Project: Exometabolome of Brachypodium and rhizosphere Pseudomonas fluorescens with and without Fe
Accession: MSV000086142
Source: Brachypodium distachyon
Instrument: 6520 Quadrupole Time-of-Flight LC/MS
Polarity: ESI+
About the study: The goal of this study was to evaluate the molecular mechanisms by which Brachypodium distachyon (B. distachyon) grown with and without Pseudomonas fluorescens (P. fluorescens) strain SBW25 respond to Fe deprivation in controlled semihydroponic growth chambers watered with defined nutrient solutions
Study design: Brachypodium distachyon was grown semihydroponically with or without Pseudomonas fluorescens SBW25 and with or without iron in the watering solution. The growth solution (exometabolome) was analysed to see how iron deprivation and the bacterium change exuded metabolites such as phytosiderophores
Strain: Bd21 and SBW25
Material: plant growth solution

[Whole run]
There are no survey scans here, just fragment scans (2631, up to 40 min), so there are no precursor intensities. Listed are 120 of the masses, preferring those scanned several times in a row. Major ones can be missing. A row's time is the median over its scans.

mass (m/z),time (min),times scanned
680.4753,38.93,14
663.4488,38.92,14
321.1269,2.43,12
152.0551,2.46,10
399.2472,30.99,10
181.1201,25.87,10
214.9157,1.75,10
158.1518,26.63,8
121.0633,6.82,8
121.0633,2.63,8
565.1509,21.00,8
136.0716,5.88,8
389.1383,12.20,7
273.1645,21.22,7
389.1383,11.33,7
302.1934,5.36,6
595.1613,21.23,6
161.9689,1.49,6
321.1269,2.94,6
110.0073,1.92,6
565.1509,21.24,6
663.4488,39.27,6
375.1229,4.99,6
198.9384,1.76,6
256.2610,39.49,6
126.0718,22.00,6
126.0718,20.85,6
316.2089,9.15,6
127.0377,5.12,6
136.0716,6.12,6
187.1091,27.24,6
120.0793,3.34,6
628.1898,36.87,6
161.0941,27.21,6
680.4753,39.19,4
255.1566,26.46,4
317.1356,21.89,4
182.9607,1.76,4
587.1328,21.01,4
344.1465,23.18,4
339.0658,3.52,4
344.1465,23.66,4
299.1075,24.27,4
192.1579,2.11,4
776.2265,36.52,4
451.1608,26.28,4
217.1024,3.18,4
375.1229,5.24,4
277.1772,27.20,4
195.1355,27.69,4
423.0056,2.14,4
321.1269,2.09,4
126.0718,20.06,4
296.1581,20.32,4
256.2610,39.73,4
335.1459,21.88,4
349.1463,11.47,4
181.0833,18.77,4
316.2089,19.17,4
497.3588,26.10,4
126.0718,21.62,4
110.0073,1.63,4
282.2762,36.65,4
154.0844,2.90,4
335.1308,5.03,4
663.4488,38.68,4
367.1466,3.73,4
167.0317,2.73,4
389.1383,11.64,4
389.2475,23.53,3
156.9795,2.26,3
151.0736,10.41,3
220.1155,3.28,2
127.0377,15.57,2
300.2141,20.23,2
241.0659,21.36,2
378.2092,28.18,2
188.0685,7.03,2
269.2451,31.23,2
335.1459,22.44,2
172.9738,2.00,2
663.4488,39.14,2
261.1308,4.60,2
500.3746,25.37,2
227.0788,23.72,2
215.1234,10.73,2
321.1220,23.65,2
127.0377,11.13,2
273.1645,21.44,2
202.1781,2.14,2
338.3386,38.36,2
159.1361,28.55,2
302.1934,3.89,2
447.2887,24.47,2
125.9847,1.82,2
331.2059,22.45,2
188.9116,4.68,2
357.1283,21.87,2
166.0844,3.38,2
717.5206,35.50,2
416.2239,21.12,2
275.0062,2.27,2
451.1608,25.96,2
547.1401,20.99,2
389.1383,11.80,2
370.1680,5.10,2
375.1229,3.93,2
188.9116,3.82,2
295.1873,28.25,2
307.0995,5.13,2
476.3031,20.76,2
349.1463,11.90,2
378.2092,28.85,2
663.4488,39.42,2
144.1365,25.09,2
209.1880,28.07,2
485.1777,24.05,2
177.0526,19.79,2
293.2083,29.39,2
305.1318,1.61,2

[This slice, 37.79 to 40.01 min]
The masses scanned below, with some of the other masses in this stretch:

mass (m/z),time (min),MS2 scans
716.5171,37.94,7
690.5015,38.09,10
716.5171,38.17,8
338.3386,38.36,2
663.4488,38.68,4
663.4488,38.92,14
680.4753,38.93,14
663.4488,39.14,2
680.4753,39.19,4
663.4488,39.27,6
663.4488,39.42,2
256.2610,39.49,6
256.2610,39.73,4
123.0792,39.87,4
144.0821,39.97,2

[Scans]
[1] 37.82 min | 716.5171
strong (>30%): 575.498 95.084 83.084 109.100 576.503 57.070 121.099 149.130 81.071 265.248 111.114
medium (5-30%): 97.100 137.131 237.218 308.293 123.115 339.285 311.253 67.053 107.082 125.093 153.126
Lipid: PE 34:2 (C39H74NO8P, [M+H]+).
Fragment ions: 57.070 = C4H9+; 67.053 = C5H7+; 83.084 = C6H11+; 95.084 = C7H11+; 97.100 = C7H13+; 109.100 = C8H13+; 123.115 = C9H15+; 137.131 = C10H17+; 153.126 = C10H17O+; 237.218 = C16H29O+; 308.293 = C20H38NO+; 339.285 = C21H39O3+; 575.498 = C37H67O4+ (loss of C2H8NO4P)

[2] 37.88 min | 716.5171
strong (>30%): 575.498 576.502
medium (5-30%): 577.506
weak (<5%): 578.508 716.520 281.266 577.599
Fragments are those of a phosphatidylethanolamine. Mass fits PE 34:2, C39H74NO8P, as [M+H]+. Sum composition; the individual chains are not resolved.
Fragment ions: 575.498 = C37H67O4+ (loss of C2H8NO4P); 716.520 = C39H75NO8P+ precursor

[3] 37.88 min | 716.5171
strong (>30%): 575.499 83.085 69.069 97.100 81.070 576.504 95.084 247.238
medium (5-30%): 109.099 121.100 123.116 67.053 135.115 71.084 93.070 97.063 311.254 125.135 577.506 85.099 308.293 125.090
Fragments are those of a phosphatidylethanolamine. Mass fits PE 34:2, C39H74NO8P, as [M+H]+. Only the total of carbons and double bonds is known.
Fragment ions: 67.053 = C5H7+; 69.069 = C5H9+; 71.084 = C5H11+; 81.070 = C6H9+; 83.085 = C6H11+; 93.070 = C7H9+; 95.084 = C7H11+; 97.063 = C6H9O+; 97.100 = C7H13+; 109.099 = C8H13+; 121.100 = C9H13+; 123.116 = C9H15+; 135.115 = C10H15+; 308.293 = C20H38NO+; 311.254 = C19H35O3+; 575.499 = C37H67O4+ (loss of C2H8NO4P)

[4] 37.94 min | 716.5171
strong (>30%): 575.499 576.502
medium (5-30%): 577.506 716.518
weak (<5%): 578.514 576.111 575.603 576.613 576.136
Level 3: PE 34:2 | C39H74NO8P | [M+H]+. Sum composition; the individual chains are not resolved.
Fragment ions: 575.499 = C37H67O4+ (loss of C2H8NO4P); 716.518 = C39H75NO8P+ precursor

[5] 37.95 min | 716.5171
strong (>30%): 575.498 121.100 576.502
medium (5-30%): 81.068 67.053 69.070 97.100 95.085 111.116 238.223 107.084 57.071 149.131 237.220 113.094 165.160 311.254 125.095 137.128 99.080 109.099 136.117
Level 3: PE 34:2 | C39H74NO8P | [M+H]+.
Fragment ions: 67.053 = C5H7+; 69.070 = C5H9+; 81.068 = C6H9+; 95.085 = C7H11+; 97.100 = C7H13+; 99.080 = C6H11O+; 107.084 = C8H11+; 111.116 = C8H15+; 113.094 = C7H13O+; 121.100 = C9H13+; 125.095 = C8H13O+; 149.131 = C11H17+; 237.220 = C16H29O+; 311.254 = C19H35O3+; 575.498 = C37H67O4+ (loss of C2H8NO4P)

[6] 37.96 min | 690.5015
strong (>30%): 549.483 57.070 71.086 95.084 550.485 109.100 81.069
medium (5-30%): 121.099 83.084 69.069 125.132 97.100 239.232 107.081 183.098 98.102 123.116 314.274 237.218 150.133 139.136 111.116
PE 32:1, C37H72NO8P, [M+H]+; phosphatidylethanolamine by its class-specific fragments.
Fragment ions: 57.070 = C4H9+; 69.069 = C5H9+; 71.086 = C5H11+; 81.069 = C6H9+; 83.084 = C6H11+; 95.084 = C7H11+; 97.100 = C7H13+; 109.100 = C8H13+; 111.116 = C8H15+; 121.099 = C9H13+; 123.116 = C9H15+; 125.132 = C9H17+; 237.218 = C16H29O+; 549.483 = C35H65O4+ (loss of C2H8NO4P)

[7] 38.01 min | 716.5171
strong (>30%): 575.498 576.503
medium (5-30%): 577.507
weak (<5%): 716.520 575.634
Level 3: PE 34:2 | C39H74NO8P | [M+H]+. Sum composition; the individual chains are not resolved.
Fragment ions: 575.498 = C37H67O4+ (loss of C2H8NO4P); 716.520 = C39H75NO8P+ precursor

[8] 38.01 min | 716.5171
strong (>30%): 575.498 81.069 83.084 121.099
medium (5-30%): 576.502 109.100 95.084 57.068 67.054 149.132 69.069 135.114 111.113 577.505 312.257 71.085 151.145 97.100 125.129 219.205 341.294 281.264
Lipid: PE 34:2 (C39H74NO8P, [M+H]+).
Fragment ions: 67.054 = C5H7+; 69.069 = C5H9+; 71.085 = C5H11+; 81.069 = C6H9+; 83.084 = C6H11+; 95.084 = C7H11+; 97.100 = C7H13+; 109.100 = C8H13+; 149.132 = C11H17+; 575.498 = C37H67O4+ (loss of C2H8NO4P)

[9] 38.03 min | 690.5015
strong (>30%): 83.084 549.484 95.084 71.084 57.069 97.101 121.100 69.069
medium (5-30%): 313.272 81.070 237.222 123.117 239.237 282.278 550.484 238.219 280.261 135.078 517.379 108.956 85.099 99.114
phosphatidylethanolamine; PE 32:1; C37H72NO8P; [M+H]+.
Fragment ions: 57.069 = C4H9+; 69.069 = C5H9+; 71.084 = C5H11+; 81.070 = C6H9+; 83.084 = C6H11+; 95.084 = C7H11+; 97.101 = C7H13+; 121.100 = C9H13+; 123.117 = C9H15+; 280.261 = C18H34NO+; 282.278 = C18H36NO+; 313.272 = C19H37O3+; 549.484 = C35H65O4+ (loss of C2H8NO4P)

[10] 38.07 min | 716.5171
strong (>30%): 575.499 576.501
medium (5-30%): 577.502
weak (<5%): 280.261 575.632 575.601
[M+H]+ of PE 34:2, C39H74NO8P (rule-based lipid annotation). Sum composition; the individual chains are not resolved.
Fragment ions: 575.499 = C37H67O4+ (loss of C2H8NO4P)

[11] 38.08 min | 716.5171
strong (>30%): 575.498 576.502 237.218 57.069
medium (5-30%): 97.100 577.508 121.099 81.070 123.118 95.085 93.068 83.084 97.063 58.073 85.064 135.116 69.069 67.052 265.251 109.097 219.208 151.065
Fragments are those of a phosphatidylethanolamine. Mass fits PE 34:2, C39H74NO8P, as [M+H]+. Sum composition; the individual chains are not resolved.
Fragment ions: 57.069 = C4H9+; 69.069 = C5H9+; 81.070 = C6H9+; 83.084 = C6H11+; 85.064 = C5H9O+; 93.068 = C7H9+; 95.085 = C7H11+; 97.100 = C7H13+; 121.099 = C9H13+; 135.116 = C10H15+; 219.208 = C16H27+; 237.218 = C16H29O+; 265.251 = C18H33O+; 575.498 = C37H67O4+ (loss of C2H8NO4P)

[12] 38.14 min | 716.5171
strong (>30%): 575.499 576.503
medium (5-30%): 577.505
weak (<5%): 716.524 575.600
[M+H]+ of PE 34:2, C39H74NO8P (rule-based lipid annotation). Sum composition; the individual chains are not resolved.
Fragment ions: 575.499 = C37H67O4+ (loss of C2H8NO4P); 716.524 = C39H75NO8P+ precursor

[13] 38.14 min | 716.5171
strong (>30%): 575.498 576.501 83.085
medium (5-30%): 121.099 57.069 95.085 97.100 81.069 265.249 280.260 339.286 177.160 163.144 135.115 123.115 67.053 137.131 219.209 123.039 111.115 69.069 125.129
Fragments are those of a phosphatidylethanolamine. Mass fits PE 34:2, C39H74NO8P, as [M+H]+. Sum composition; the individual chains are not resolved.
Fragment ions: 57.069 = C4H9+; 67.053 = C5H7+; 69.069 = C5H9+; 81.069 = C6H9+; 83.085 = C6H11+; 95.085 = C7H11+; 97.100 = C7H13+; 111.115 = C8H15+; 121.099 = C9H13+; 135.115 = C10H15+; 137.131 = C10H17+; 219.209 = C16H27+; 265.249 = C18H33O+; 280.260 = C18H34NO+; 339.286 = C21H39O3+; 575.498 = C37H67O4+ (loss of C2H8NO4P)

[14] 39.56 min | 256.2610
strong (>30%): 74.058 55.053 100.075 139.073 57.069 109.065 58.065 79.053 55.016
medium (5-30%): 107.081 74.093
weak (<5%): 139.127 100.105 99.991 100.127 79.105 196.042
C16H34NO+; most likely C16H33NO as [M+H]+. No structure assigned. This scan alone may not settle the call.
Fragment ions: 55.053 = C4H7+; 57.069 = C4H9+ (loss of C12H25NO); 58.065 = C3H8N+ (loss of C13H26O); 79.053 = C6H7+; 100.075 = C5H10NO+ (loss of C11H24)
Ranked candidates for C16H33NO [M+H]+: Palmitamide, CCCCCCCCCCCCCCCC(N)=O: 0.29; other: 0.71

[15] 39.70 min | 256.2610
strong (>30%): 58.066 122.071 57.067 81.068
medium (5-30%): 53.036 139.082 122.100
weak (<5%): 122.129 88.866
Tentative composition C16H34NO+. This scan alone may not settle the call. Some main peaks are unassigned, so the spectrum may be mixed.

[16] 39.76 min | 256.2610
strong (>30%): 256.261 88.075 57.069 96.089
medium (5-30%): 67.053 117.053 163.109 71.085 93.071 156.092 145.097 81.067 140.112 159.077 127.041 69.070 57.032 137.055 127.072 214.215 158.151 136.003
C16H34NO+; most likely C16H33NO as [M+H]+. No structure assigned.

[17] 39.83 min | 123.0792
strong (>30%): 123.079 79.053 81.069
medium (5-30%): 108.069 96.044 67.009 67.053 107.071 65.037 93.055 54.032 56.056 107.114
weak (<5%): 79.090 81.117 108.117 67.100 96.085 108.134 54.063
C8H11O+; most likely C8H10O as [M+H]+. No structure assigned.
Fragment ions: 65.037 = C5H5+ (loss of C3H6O); 67.053 = C5H7+ (loss of C3H4O); 79.053 = C6H7+ (loss of C2H4O); 81.069 = C6H9+ (loss of C2H2O); 123.079 = C8H11O+ precursor
Ranked candidates for C8H10O [M+H]+: octa-1,3,5,6-tetraen-1-ol, CC=C=CC=CC=CO: 0.04; 1-methylbicyclo[3.2.0]hept-2-en-6-one, CC12C=CCC1C(=O)C2: 0.03; 6-methylhepta-1,3,6-trien-1-one, C=C(C)CC=CC=C=O: 0.03; other: 0.90

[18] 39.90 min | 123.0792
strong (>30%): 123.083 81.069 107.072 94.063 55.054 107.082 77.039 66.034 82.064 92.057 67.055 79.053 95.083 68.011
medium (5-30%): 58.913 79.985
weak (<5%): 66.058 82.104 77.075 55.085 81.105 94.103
Losses from the precursor: C2H2O to 81.069, C2H6O to 77.039. Fragments with one fitting formula: 82.064 C5H8N+, 81.069 C6H9+, 79.053 C6H7+, 77.039 C6H5+, 67.055 C5H7+, 66.034 C4H4N+, 55.054 C4H7+.

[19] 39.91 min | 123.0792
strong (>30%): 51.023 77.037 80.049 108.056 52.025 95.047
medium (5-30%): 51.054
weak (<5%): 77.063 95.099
C8H11O+; most likely C8H10O as [M+H]+. No structure assigned. This scan alone may not settle the call.
Fragment ions: 51.023 = C4H3+ (loss of C4H8O); 77.037 = C6H5+ (loss of C2H6O); 108.056 = C7H8O+•
Ranked candidates for C8H10O [M+H]+: 3,4-Xylenol, Cc1ccc(O)cc1C: 0.35; Ethyl phenyl ether, CCOc1ccccc1: 0.04; 4-oxatetracyclo[4.2.1.02,5.03,7]nonane, C1C2CC3C1C1OC3C21: 0.03; other: 0.58

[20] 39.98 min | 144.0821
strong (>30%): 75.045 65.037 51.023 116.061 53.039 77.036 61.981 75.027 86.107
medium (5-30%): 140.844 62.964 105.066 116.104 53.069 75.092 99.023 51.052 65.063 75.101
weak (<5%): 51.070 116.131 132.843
Fragments with one fitting formula: 51.023 C4H3+.

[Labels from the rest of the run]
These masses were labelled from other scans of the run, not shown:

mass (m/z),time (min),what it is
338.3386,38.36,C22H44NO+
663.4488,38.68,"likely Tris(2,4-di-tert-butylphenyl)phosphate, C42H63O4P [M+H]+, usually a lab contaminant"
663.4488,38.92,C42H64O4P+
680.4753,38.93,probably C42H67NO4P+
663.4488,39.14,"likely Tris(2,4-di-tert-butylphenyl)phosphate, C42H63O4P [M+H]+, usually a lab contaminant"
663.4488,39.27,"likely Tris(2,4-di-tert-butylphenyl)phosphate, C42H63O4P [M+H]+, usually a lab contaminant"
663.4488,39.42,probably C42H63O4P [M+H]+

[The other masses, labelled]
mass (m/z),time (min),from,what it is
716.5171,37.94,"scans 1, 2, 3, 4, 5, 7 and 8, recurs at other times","PE 34:2, C39H74NO8P [M+H]+ (perhaps background, or a peak's tail)"
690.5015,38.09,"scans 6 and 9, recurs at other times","PE 32:1, C37H72NO8P [M+H]+ (perhaps background, or a peak's tail)"
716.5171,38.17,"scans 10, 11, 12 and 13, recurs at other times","PE 34:2, C39H74NO8P [M+H]+ (perhaps background, or a peak's tail)"
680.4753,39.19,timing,"probably [M+NH4]+ of the molecule that gives 663.4488 (likely Tris(2,4-di-tert-butylphenyl)phosphate), usually a lab contaminant"
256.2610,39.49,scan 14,probably C16H33NO [M+H]+
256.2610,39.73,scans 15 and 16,probably C16H33NO [M+H]+
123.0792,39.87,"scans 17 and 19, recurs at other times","probably C8H10O [M+H]+ (perhaps background, or a peak's tail)"
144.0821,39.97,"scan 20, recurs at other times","unassigned (perhaps background, or a peak's tail)"

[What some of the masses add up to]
- At 39.14 min, 2 masses probably come from one molecule, likely Tris(2,4-di-tert-butylphenyl)phosphate (C42H63O4P), usually a lab contaminant: 663.4488 [M+H]+ and 680.4753 [M+NH4]+.